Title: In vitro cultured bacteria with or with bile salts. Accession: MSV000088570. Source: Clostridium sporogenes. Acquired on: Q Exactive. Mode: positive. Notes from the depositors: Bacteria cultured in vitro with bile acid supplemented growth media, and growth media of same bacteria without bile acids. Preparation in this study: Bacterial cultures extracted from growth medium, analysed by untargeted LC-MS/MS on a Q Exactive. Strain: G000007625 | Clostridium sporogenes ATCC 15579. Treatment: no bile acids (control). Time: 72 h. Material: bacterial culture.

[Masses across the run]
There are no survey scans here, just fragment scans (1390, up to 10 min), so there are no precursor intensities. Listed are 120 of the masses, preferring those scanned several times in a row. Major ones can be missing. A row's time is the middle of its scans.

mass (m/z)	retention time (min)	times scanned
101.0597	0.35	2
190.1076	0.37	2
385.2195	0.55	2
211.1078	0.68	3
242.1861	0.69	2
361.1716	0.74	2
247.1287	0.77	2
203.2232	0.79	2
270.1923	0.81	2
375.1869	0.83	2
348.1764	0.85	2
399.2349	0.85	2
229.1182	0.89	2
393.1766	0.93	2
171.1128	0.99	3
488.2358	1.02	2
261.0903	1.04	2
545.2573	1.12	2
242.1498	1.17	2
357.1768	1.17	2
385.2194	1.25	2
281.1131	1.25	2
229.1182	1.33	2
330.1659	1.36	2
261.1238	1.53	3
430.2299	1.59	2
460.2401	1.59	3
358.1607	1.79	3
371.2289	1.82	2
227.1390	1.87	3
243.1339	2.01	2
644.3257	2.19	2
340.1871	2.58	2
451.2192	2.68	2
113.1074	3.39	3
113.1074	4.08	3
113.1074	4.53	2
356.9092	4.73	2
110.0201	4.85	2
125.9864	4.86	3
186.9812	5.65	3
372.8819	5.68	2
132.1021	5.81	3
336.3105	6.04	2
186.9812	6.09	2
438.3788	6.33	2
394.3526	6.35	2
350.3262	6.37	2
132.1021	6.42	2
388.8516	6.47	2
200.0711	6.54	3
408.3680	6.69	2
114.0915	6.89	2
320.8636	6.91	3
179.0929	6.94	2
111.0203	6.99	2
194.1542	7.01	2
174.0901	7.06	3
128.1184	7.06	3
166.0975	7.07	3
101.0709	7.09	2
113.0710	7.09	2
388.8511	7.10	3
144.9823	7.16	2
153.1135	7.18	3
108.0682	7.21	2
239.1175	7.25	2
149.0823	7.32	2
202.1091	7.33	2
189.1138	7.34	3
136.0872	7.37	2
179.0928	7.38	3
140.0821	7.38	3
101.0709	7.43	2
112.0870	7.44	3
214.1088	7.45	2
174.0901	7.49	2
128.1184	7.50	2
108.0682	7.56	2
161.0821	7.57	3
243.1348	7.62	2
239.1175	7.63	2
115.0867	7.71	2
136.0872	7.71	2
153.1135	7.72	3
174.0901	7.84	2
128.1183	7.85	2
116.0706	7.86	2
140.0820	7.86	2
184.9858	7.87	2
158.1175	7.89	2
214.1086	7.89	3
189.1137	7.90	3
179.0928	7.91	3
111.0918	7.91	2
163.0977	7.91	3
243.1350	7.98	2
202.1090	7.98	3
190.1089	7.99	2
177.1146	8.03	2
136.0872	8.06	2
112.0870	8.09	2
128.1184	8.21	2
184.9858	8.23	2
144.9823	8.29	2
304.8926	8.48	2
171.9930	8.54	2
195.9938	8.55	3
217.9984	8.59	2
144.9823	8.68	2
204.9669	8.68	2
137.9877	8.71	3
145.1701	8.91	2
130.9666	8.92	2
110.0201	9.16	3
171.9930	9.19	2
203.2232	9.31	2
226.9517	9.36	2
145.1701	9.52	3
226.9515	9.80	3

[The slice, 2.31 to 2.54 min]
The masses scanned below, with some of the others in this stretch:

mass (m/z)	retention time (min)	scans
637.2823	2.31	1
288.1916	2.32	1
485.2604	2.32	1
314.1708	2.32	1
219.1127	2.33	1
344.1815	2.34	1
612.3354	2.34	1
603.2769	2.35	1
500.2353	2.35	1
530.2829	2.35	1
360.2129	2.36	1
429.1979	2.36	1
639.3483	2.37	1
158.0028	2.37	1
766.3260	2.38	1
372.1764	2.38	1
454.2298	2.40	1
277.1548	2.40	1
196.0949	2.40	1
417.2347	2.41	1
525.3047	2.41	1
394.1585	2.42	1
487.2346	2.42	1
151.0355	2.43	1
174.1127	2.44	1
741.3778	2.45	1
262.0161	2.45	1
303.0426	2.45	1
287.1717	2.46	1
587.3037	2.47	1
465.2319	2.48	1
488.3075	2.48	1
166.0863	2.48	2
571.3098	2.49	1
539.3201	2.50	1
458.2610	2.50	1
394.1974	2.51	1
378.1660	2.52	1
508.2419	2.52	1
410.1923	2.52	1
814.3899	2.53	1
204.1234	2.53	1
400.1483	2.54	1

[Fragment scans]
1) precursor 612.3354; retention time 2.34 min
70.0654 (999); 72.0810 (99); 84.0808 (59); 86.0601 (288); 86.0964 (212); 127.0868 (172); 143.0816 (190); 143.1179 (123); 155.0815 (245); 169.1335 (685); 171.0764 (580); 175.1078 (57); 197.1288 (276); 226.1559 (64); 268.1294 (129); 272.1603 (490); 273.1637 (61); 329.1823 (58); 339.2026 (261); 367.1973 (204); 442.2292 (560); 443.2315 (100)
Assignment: C27H46N7O9+; most likely C27H45N7O9 as [M+H]+. No structure assigned. Confidence 0.95. Likely class: Polypeptides.
Peak formulas, by exact mass: 70.0654 C4H8N+; 72.0810 C4H10N+; 84.0808 C5H10N+; 86.0601 C4H8NO+; 86.0964 C5H12N+; 127.0868 C6H11N2O+; 143.0816 C6H11N2O2+; 143.1179 C7H15N2O+; 155.0815 C7H11N2O2+; 169.1335 C9H17N2O+; 171.0764 C7H11N2O3+; 175.1078 C7H15N2O3+; 197.1288 C10H17N2O2+; 226.1559 C11H20N3O2+; 268.1294 C12H18N3O4+; 272.1603 C12H22N3O4+; 442.2292 C19H32N5O7+ loss of C8H14N2O2

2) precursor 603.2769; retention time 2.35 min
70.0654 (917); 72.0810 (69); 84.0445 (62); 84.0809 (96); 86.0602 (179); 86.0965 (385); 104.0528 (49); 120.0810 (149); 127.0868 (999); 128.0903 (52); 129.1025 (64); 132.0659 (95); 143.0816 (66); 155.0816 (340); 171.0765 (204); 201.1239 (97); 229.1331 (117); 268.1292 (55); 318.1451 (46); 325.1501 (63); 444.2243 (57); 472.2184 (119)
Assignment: C28H39N6O9+; most likely C28H38N6O9 as [M+H]+. No structure assigned. Confidence 0.98. Likely class: Polypeptides.
Peak formulas, by exact mass: 70.0654 C4H8N+; 72.0810 C4H10N+; 84.0445 C4H6NO+; 84.0809 C5H10N+; 86.0602 C4H8NO+; 86.0965 C5H12N+; 120.0810 C8H10N+; 127.0868 C6H11N2O+; 129.1025 C6H13N2O+; 132.0659 C5H10NO3+; 143.0816 C6H11N2O2+; 155.0816 C7H11N2O2+; 171.0765 C7H11N2O3+; 201.1239 C9H17N2O3+; 229.1331 C14H17N2O+; 268.1292 C12H18N3O4+; 318.1451 C16H20N3O4+; 472.2184 C23H30N5O6+ loss of C5H9NO3

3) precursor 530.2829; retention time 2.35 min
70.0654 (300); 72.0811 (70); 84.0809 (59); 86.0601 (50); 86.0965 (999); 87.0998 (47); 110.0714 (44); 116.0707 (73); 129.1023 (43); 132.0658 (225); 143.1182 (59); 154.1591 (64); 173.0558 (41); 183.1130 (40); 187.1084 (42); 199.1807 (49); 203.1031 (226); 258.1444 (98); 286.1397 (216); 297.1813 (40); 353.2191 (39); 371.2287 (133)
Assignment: Fragments with one fitting formula: 154.1591 C10H20N+, 143.1182 C7H15N2O+, 132.0658 C5H10NO3+, 116.0707 C5H10NO2+, 86.0965 C5H12N+, 86.0601 C4H8NO+, 84.0809 C5H10N+, 72.0811 C4H10N+, 70.0654 C4H8N+. No confident formula. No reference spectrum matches.

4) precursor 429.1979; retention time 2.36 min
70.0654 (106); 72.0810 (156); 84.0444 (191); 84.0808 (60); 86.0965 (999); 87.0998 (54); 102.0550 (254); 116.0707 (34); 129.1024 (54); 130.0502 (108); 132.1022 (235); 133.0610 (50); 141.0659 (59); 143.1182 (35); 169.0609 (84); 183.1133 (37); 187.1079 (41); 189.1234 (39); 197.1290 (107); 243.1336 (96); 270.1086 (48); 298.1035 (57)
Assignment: Tentative composition C18H29N4O8+. Confidence 0.83.
Peak formulas, by exact mass: 70.0654 C4H8N+; 72.0810 C4H10N+; 84.0444 C4H6NO+; 84.0808 C5H10N+; 86.0965 C5H12N+; 102.0550 C4H8NO2+; 129.1024 C6H13N2O+; 130.0502 C5H8NO3+; 132.1022 C6H14NO2+; 133.0610 C4H9N2O3+; 141.0659 C6H9N2O2+; 169.0609 C7H9N2O3+; 187.1079 C8H15N2O3+; 197.1290 C10H17N2O2+; 243.1336 C11H19N2O4+ loss of C7H10N2O4; 270.1086 C11H16N3O5+ loss of C7H13NO3; 298.1035 C12H16N3O6+ loss of C6H13NO2

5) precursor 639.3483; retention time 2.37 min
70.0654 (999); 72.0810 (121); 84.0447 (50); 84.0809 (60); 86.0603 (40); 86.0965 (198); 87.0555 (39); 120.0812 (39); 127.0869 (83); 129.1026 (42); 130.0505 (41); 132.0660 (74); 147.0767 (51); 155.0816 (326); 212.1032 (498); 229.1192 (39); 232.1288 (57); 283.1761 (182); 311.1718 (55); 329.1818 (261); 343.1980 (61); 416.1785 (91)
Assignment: Fragments with one fitting formula: 155.0816 C7H11N2O2+, 147.0767 C5H11N2O3+, 132.0660 C5H10NO3+, 127.0869 C6H11N2O+, 86.0965 C5H12N+, 84.0809 C5H10N+, 72.0810 C4H10N+, 70.0654 C4H8N+. No confident formula. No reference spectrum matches.

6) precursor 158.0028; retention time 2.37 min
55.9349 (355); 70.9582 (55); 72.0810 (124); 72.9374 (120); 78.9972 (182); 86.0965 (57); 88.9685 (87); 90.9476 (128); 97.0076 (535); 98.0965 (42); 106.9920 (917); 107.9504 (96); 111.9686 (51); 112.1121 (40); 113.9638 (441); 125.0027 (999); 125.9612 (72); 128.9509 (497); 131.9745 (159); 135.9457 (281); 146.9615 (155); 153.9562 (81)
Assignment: No confident formula. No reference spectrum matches.

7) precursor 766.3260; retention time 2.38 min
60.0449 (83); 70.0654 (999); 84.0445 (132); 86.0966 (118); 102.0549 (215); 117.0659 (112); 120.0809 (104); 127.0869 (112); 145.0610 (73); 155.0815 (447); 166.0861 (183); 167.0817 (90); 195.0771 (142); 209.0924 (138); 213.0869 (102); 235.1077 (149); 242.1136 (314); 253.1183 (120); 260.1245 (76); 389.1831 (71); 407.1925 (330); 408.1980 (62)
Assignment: Fragments with one fitting formula: 167.0817 C8H11N2O2+, 155.0815 C7H11N2O2+, 145.0610 C5H9N2O3+, 127.0869 C6H11N2O+, 120.0809 C8H10N+, 117.0659 C4H9N2O2+, 102.0549 C4H8NO2+, 86.0966 C5H12N+, 84.0445 C4H6NO+, 70.0654 C4H8N+, 60.0449 C2H6NO+. No confident formula. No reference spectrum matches.

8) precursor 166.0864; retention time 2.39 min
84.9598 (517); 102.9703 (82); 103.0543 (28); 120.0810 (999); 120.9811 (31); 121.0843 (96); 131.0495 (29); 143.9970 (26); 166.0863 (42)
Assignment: [M+H]+ of C9H11NO2; best candidate, uncertain: Phenylalanine, NC(Cc1ccccc1)C(=O)O. Confidence 0.50.
Peak formulas, by exact mass: 120.0810 C8H10N+ loss of CH2O2; 166.0863 precursor
Chance of each structure for C9H11NO2 [M+H]+: Phenylalanine, NC(Cc1ccccc1)C(=O)O: 0.50; other: 0.50

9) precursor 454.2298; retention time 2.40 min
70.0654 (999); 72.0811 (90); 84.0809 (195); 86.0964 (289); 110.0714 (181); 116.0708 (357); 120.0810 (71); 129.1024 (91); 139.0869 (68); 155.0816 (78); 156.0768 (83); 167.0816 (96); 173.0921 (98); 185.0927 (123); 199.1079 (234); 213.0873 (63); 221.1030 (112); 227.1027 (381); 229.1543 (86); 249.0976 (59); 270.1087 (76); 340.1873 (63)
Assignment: Tentative composition C20H32N5O7+. Confidence 0.83.
Peak formulas, by exact mass: 70.0654 C4H8N+; 72.0811 C4H10N+; 84.0809 C5H10N+; 86.0964 C5H12N+; 110.0714 C5H8N3+; 116.0708 C5H10NO2+; 120.0810 C8H10N+; 129.1024 C6H13N2O+; 139.0869 C7H11N2O+; 155.0816 C7H11N2O2+; 156.0768 C6H10N3O2+; 167.0816 C8H11N2O2+; 173.0921 C7H13N2O3+; 185.0927 C8H13N2O3+; 199.1079 C9H15N2O3+; 213.0873 C9H13N2O4+; 227.1027 C10H15N2O4+; 229.1543 C11H21N2O3+; 270.1087 C11H16N3O5+ loss of C9H16N2O2; 340.1873 C16H26N3O5+ loss of C4H6N2O2

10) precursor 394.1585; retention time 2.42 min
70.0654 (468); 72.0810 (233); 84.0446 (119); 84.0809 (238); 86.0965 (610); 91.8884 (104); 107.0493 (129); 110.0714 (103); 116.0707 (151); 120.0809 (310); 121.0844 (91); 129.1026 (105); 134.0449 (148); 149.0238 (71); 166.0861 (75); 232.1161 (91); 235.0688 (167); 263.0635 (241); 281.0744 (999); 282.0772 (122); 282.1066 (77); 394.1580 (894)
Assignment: Ion formula C16H25N3NaO7+; adduct and structure open. Another ion of the same compound would help confirm this. Confidence 0.96.
Peak formulas, by exact mass: 70.0654 C4H8N+; 72.0810 C4H10N+; 84.0446 C4H6NO+; 84.0809 C5H10N+; 86.0965 C5H12N+; 107.0493 C7H7O+; 110.0714 C5H8N3+; 116.0707 C5H10NO2+; 120.0809 C8H10N+; 129.1026 C6H13N2O+; 134.0449 C4H8NO4+; 149.0238 C8H5O3+; 166.0861 C9H12NO2+; 232.1161 C8H19NNaO5+ loss of C8H6N2O2; 235.0688 C9H12N2NaO4+ loss of C7H13NO3; 263.0635 C10H12N2NaO5+ loss of C6H13NO2; 281.0744 C10H14N2NaO6+ loss of C6H11NO; 282.1066 C10H17N3NaO5+ loss of C6H8O2; 394.1580 precursor

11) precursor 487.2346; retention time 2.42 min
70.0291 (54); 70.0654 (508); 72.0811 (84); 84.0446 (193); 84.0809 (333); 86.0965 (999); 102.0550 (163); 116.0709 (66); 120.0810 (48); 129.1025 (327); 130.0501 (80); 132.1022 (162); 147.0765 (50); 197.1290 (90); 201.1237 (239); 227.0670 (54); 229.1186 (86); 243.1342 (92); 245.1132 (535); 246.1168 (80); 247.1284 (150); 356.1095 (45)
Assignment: Fragments with one fitting formula: 147.0765 C5H11N2O3+, 132.1022 C6H14NO2+, 130.0501 C5H8NO3+, 129.1025 C6H13N2O+, 116.0709 C5H10NO2+, 102.0550 C4H8NO2+, 86.0965 C5H12N+, 84.0809 C5H10N+, 84.0446 C4H6NO+, 72.0811 C4H10N+, 70.0654 C4H8N+, 70.0291 C3H4NO+. No confident formula. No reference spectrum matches.

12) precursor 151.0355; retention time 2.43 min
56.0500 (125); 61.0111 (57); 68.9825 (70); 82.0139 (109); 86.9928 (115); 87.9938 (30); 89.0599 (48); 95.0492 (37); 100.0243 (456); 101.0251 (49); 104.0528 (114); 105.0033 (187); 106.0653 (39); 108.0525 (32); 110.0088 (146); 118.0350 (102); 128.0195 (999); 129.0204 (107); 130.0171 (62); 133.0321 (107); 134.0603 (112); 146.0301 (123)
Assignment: Probably not a sample metabolite as such: magnesium adduct ion, MgC5H7N2O2+. Confidence 0.79.

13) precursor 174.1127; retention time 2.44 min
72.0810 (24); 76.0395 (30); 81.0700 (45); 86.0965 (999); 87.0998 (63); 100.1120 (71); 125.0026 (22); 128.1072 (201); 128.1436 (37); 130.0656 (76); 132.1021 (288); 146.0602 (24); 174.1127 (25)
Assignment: C8H16NO3+; most likely C8H15NO3 as [M+H]+. No structure assigned. Confidence 0.99. Likely class: Carboxylic acids and derivatives.
Peak formulas, by exact mass: 81.0700 C6H9+ loss of C2H7NO3; 86.0965 C5H12N+ loss of C3H4O3; 100.1120 C6H14N+ loss of C2H2O3; 128.1072 C7H14NO+ loss of CH2O2; 132.1021 C6H14NO2+ loss of C2H2O; 174.1127 precursor
Chance of each structure for C8H15NO3 [M+H]+: N-acetyl-l-leucine, CC(=O)NC(CC(C)C)C(=O)O: 0.44; N-Acetyl-allo-isoleucine, CCC(C)C(NC(C)=O)C(=O)O: 0.07; N-acetyl-d-norleucine, CCCCC(NC(C)=O)C(=O)O: 0.06; other: 0.43

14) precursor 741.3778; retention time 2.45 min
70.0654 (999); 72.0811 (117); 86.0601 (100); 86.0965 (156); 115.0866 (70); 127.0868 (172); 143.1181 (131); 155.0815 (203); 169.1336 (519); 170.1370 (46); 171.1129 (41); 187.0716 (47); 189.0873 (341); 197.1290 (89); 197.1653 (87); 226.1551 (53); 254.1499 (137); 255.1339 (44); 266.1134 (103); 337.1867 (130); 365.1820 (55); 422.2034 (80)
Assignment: Fragments with one fitting formula: 169.1336 C9H17N2O+, 155.0815 C7H11N2O2+, 143.1181 C7H15N2O+, 127.0868 C6H11N2O+, 115.0866 C5H11N2O+, 86.0965 C5H12N+, 86.0601 C4H8NO+, 72.0811 C4H10N+, 70.0654 C4H8N+. Formula candidates: C31H57N4O16+, score 0.08. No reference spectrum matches.

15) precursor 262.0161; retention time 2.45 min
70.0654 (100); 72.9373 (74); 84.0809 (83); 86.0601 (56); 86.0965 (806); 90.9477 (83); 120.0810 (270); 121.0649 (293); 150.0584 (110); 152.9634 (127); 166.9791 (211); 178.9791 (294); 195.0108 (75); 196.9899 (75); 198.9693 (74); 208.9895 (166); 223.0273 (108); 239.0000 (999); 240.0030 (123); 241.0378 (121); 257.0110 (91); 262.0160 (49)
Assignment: Probably not a sample metabolite as such: iron adduct ion, FeC11H12NO3+. Confidence 0.80.

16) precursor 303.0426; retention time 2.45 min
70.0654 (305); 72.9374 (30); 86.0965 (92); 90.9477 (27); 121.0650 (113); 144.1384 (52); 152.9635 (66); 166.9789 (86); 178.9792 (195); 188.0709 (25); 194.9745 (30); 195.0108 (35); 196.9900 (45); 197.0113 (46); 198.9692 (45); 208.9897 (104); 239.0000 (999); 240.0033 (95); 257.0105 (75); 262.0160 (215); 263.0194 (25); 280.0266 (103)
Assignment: Probably not a sample metabolite as such: iron adduct ion, FeC13H15N2O3+. Confidence 0.80.

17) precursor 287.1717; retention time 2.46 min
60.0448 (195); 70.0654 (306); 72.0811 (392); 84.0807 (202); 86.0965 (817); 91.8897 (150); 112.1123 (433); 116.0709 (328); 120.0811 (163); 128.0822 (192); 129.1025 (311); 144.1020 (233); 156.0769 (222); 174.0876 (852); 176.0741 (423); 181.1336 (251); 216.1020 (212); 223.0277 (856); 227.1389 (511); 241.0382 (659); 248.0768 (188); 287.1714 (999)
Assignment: Tentative composition C12H23N4O4+. A better scan would help confirm this. Confidence 0.74.
Peak formulas, by exact mass: 60.0448 C2H6NO+; 70.0654 C4H8N+; 72.0811 C4H10N+; 84.0807 C5H10N+; 86.0965 C5H12N+; 112.1123 C7H14N+ loss of C5H9N3O4; 116.0709 C5H10NO2+ loss of C7H13N3O2; 120.0811 C8H10N+ loss of C4H13N3O4; 128.0822 C5H10N3O+ loss of C7H13NO3; 129.1025 C6H13N2O+ loss of C6H10N2O3; 144.1020 C7H14NO2+ loss of C5H9N3O2; 156.0769 C6H10N3O2+ loss of C6H13NO2; 174.0876 C6H12N3O3+ loss of C6H11NO; 181.1336 C10H17N2O+ loss of C2H6N2O3; 227.1389 C11H19N2O3+ loss of CH4N2O; 287.1714 precursor

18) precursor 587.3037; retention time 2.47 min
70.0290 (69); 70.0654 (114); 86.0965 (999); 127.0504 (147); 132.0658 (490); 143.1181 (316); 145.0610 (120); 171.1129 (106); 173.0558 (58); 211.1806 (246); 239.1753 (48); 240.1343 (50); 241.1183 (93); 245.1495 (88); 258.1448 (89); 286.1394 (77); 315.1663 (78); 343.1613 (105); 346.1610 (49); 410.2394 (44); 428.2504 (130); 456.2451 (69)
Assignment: C25H43N6O10+; most likely C25H42N6O10 as [M+H]+. No structure assigned. Confidence 0.98.
Peak formulas, by exact mass: 70.0290 C3H4NO+; 70.0654 C4H8N+; 86.0965 C5H12N+; 127.0504 C5H7N2O2+; 132.0658 C5H10NO3+; 143.1181 C7H15N2O+; 145.0610 C5H9N2O3+; 171.1129 C8H15N2O2+; 173.0558 C6H9N2O4+; 211.1806 C12H23N2O+; 239.1753 C13H23N2O2+; 240.1343 C11H18N3O3+; 241.1183 C11H17N2O4+; 245.1495 C11H21N2O4+; 258.1448 C11H20N3O4+; 286.1394 C12H20N3O5+; 346.1610 C14H24N3O7+; 456.2451 C20H34N5O7+ loss of C5H9NO3

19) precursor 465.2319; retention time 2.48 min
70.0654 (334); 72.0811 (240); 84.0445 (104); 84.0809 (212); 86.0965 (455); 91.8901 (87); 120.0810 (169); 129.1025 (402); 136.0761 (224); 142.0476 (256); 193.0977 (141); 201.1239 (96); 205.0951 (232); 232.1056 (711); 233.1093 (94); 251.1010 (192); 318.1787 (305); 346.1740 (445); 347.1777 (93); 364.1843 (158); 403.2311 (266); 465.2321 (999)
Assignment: Tentative composition C20H34N4NaO7+. Another ion of the same compound would help confirm this. Confidence 0.70.
Peak formulas, by exact mass: 70.0654 C4H8N+; 72.0811 C4H10N+; 84.0445 C4H6NO+; 84.0809 C5H10N+; 86.0965 C5H12N+; 120.0810 C8H10N+; 129.1025 C6H13N2O+; 136.0761 C8H10NO+; 142.0476 C4H9NNaO3+; 193.0977 C10H13N2O2+; 201.1239 C9H17N2O3+; 205.0951 C9H14N2NaO2+; 232.1056 C10H15N3NaO2+; 251.1010 C10H16N2NaO4+; 318.1787 C15H25N3NaO3+ loss of C5H9NO4; 346.1740 C16H25N3NaO4+ loss of C4H9NO3; 364.1843 C16H27N3NaO5+ loss of C4H7NO2; 403.2311 C19H32N4NaO4+ loss of CH2O3; 465.2321 precursor

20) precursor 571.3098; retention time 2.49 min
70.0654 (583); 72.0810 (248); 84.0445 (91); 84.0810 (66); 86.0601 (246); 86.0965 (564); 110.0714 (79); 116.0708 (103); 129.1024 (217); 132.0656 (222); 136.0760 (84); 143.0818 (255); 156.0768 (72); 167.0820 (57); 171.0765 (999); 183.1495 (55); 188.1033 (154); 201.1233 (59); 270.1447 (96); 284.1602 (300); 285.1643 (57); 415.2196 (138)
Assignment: Tentative composition C25H43N6O9+. Another ion of the same compound would help confirm this. Confidence 0.50.
Peak formulas, by exact mass: 70.0654 C4H8N+; 72.0810 C4H10N+; 84.0445 C4H6NO+; 84.0810 C5H10N+; 86.0601 C4H8NO+; 86.0965 C5H12N+; 110.0714 C5H8N3+; 116.0708 C5H10NO2+; 129.1024 C6H13N2O+; 132.0656 C5H10NO3+; 136.0760 C8H10NO+; 143.0818 C6H11N2O2+; 156.0768 C6H10N3O2+; 167.0820 C8H11N2O2+; 171.0765 C7H11N2O3+; 183.1495 C10H19N2O+; 188.1033 C7H14N3O3+; 201.1233 C9H17N2O3+; 270.1447 C12H20N3O4+; 284.1602 C13H22N3O4+; 415.2196 C18H31N4O7+ loss of C7H12N2O2

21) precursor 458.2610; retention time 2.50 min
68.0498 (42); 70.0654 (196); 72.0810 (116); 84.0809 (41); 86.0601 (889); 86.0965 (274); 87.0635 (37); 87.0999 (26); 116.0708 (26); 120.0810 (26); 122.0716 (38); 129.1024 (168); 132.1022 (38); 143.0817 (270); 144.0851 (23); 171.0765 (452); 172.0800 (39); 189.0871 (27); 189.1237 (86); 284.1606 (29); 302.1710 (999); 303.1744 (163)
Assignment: Tentative composition C20H36N5O7+. Confidence 0.83.
Peak formulas, by exact mass: 68.0498 C4H6N+; 70.0654 C4H8N+; 72.0810 C4H10N+; 84.0809 C5H10N+; 86.0601 C4H8NO+; 86.0965 C5H12N+; 129.1024 C6H13N2O+; 143.0817 C6H11N2O2+; 171.0765 C7H11N2O3+; 189.1237 C8H17N2O3+; 302.1710 C13H24N3O5+ loss of C7H12N2O2

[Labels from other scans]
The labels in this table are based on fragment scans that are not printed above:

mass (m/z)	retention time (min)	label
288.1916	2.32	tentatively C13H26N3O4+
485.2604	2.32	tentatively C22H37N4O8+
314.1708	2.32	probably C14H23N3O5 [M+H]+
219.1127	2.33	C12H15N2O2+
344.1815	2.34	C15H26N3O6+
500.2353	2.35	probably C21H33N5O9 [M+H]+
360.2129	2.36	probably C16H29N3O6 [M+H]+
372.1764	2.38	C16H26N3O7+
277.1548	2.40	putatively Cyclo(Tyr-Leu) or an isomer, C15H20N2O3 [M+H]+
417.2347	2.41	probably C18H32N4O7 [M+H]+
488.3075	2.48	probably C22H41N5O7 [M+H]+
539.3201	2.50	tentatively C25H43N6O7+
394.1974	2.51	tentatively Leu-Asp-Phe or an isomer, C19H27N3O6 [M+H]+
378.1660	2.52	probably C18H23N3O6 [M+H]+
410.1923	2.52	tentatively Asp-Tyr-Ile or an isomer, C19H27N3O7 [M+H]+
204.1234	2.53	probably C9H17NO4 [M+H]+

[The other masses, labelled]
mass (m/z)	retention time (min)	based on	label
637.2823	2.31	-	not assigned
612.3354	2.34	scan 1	probably C27H45N7O9 [M+H]+
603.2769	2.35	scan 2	probably C28H38N6O9 [M+H]+
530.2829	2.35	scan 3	not assigned
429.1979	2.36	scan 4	tentatively C18H29N4O8+
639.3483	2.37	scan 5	not assigned
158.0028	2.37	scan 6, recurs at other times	not assigned (perhaps background, or a peak's tail)
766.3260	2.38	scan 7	not assigned
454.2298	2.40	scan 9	tentatively C20H32N5O7+
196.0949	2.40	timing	probably [M+Na]+ of the molecule that gives 174.1127 (C8H15NO3)
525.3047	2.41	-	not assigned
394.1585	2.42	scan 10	probably C16H25N3NaO7+
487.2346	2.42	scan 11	not assigned
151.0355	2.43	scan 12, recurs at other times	probably a magnesium adduct ion (perhaps background, or a peak's tail)
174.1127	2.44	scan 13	probably C8H15NO3 [M+H]+
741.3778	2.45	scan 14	not assigned
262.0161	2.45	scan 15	probably an iron adduct ion
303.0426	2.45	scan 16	probably an iron adduct ion
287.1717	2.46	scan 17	tentatively C12H23N4O4+
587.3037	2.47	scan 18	probably C25H42N6O10 [M+H]+
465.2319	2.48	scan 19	tentatively C20H34N4NaO7+
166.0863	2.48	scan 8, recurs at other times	tentatively Phenylalanine, C9H11NO2 [M+H]+ (perhaps background, or a peak's tail)
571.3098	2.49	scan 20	tentatively C25H43N6O9+
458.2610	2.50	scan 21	tentatively C20H36N5O7+
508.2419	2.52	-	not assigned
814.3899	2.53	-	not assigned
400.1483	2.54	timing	probably [M+Na]+ of the molecule that gives 378.1660 (C18H23N3O6)

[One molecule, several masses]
- At 2.44 min, 2 masses probably come from one molecule, C8H15NO3: 174.1127 [M+H]+ and 196.0949 [M+Na]+.
- At 2.52 min, 2 masses probably come from one molecule, C18H23N3O6: 378.1660 [M+H]+ and 400.1483 [M+Na]+.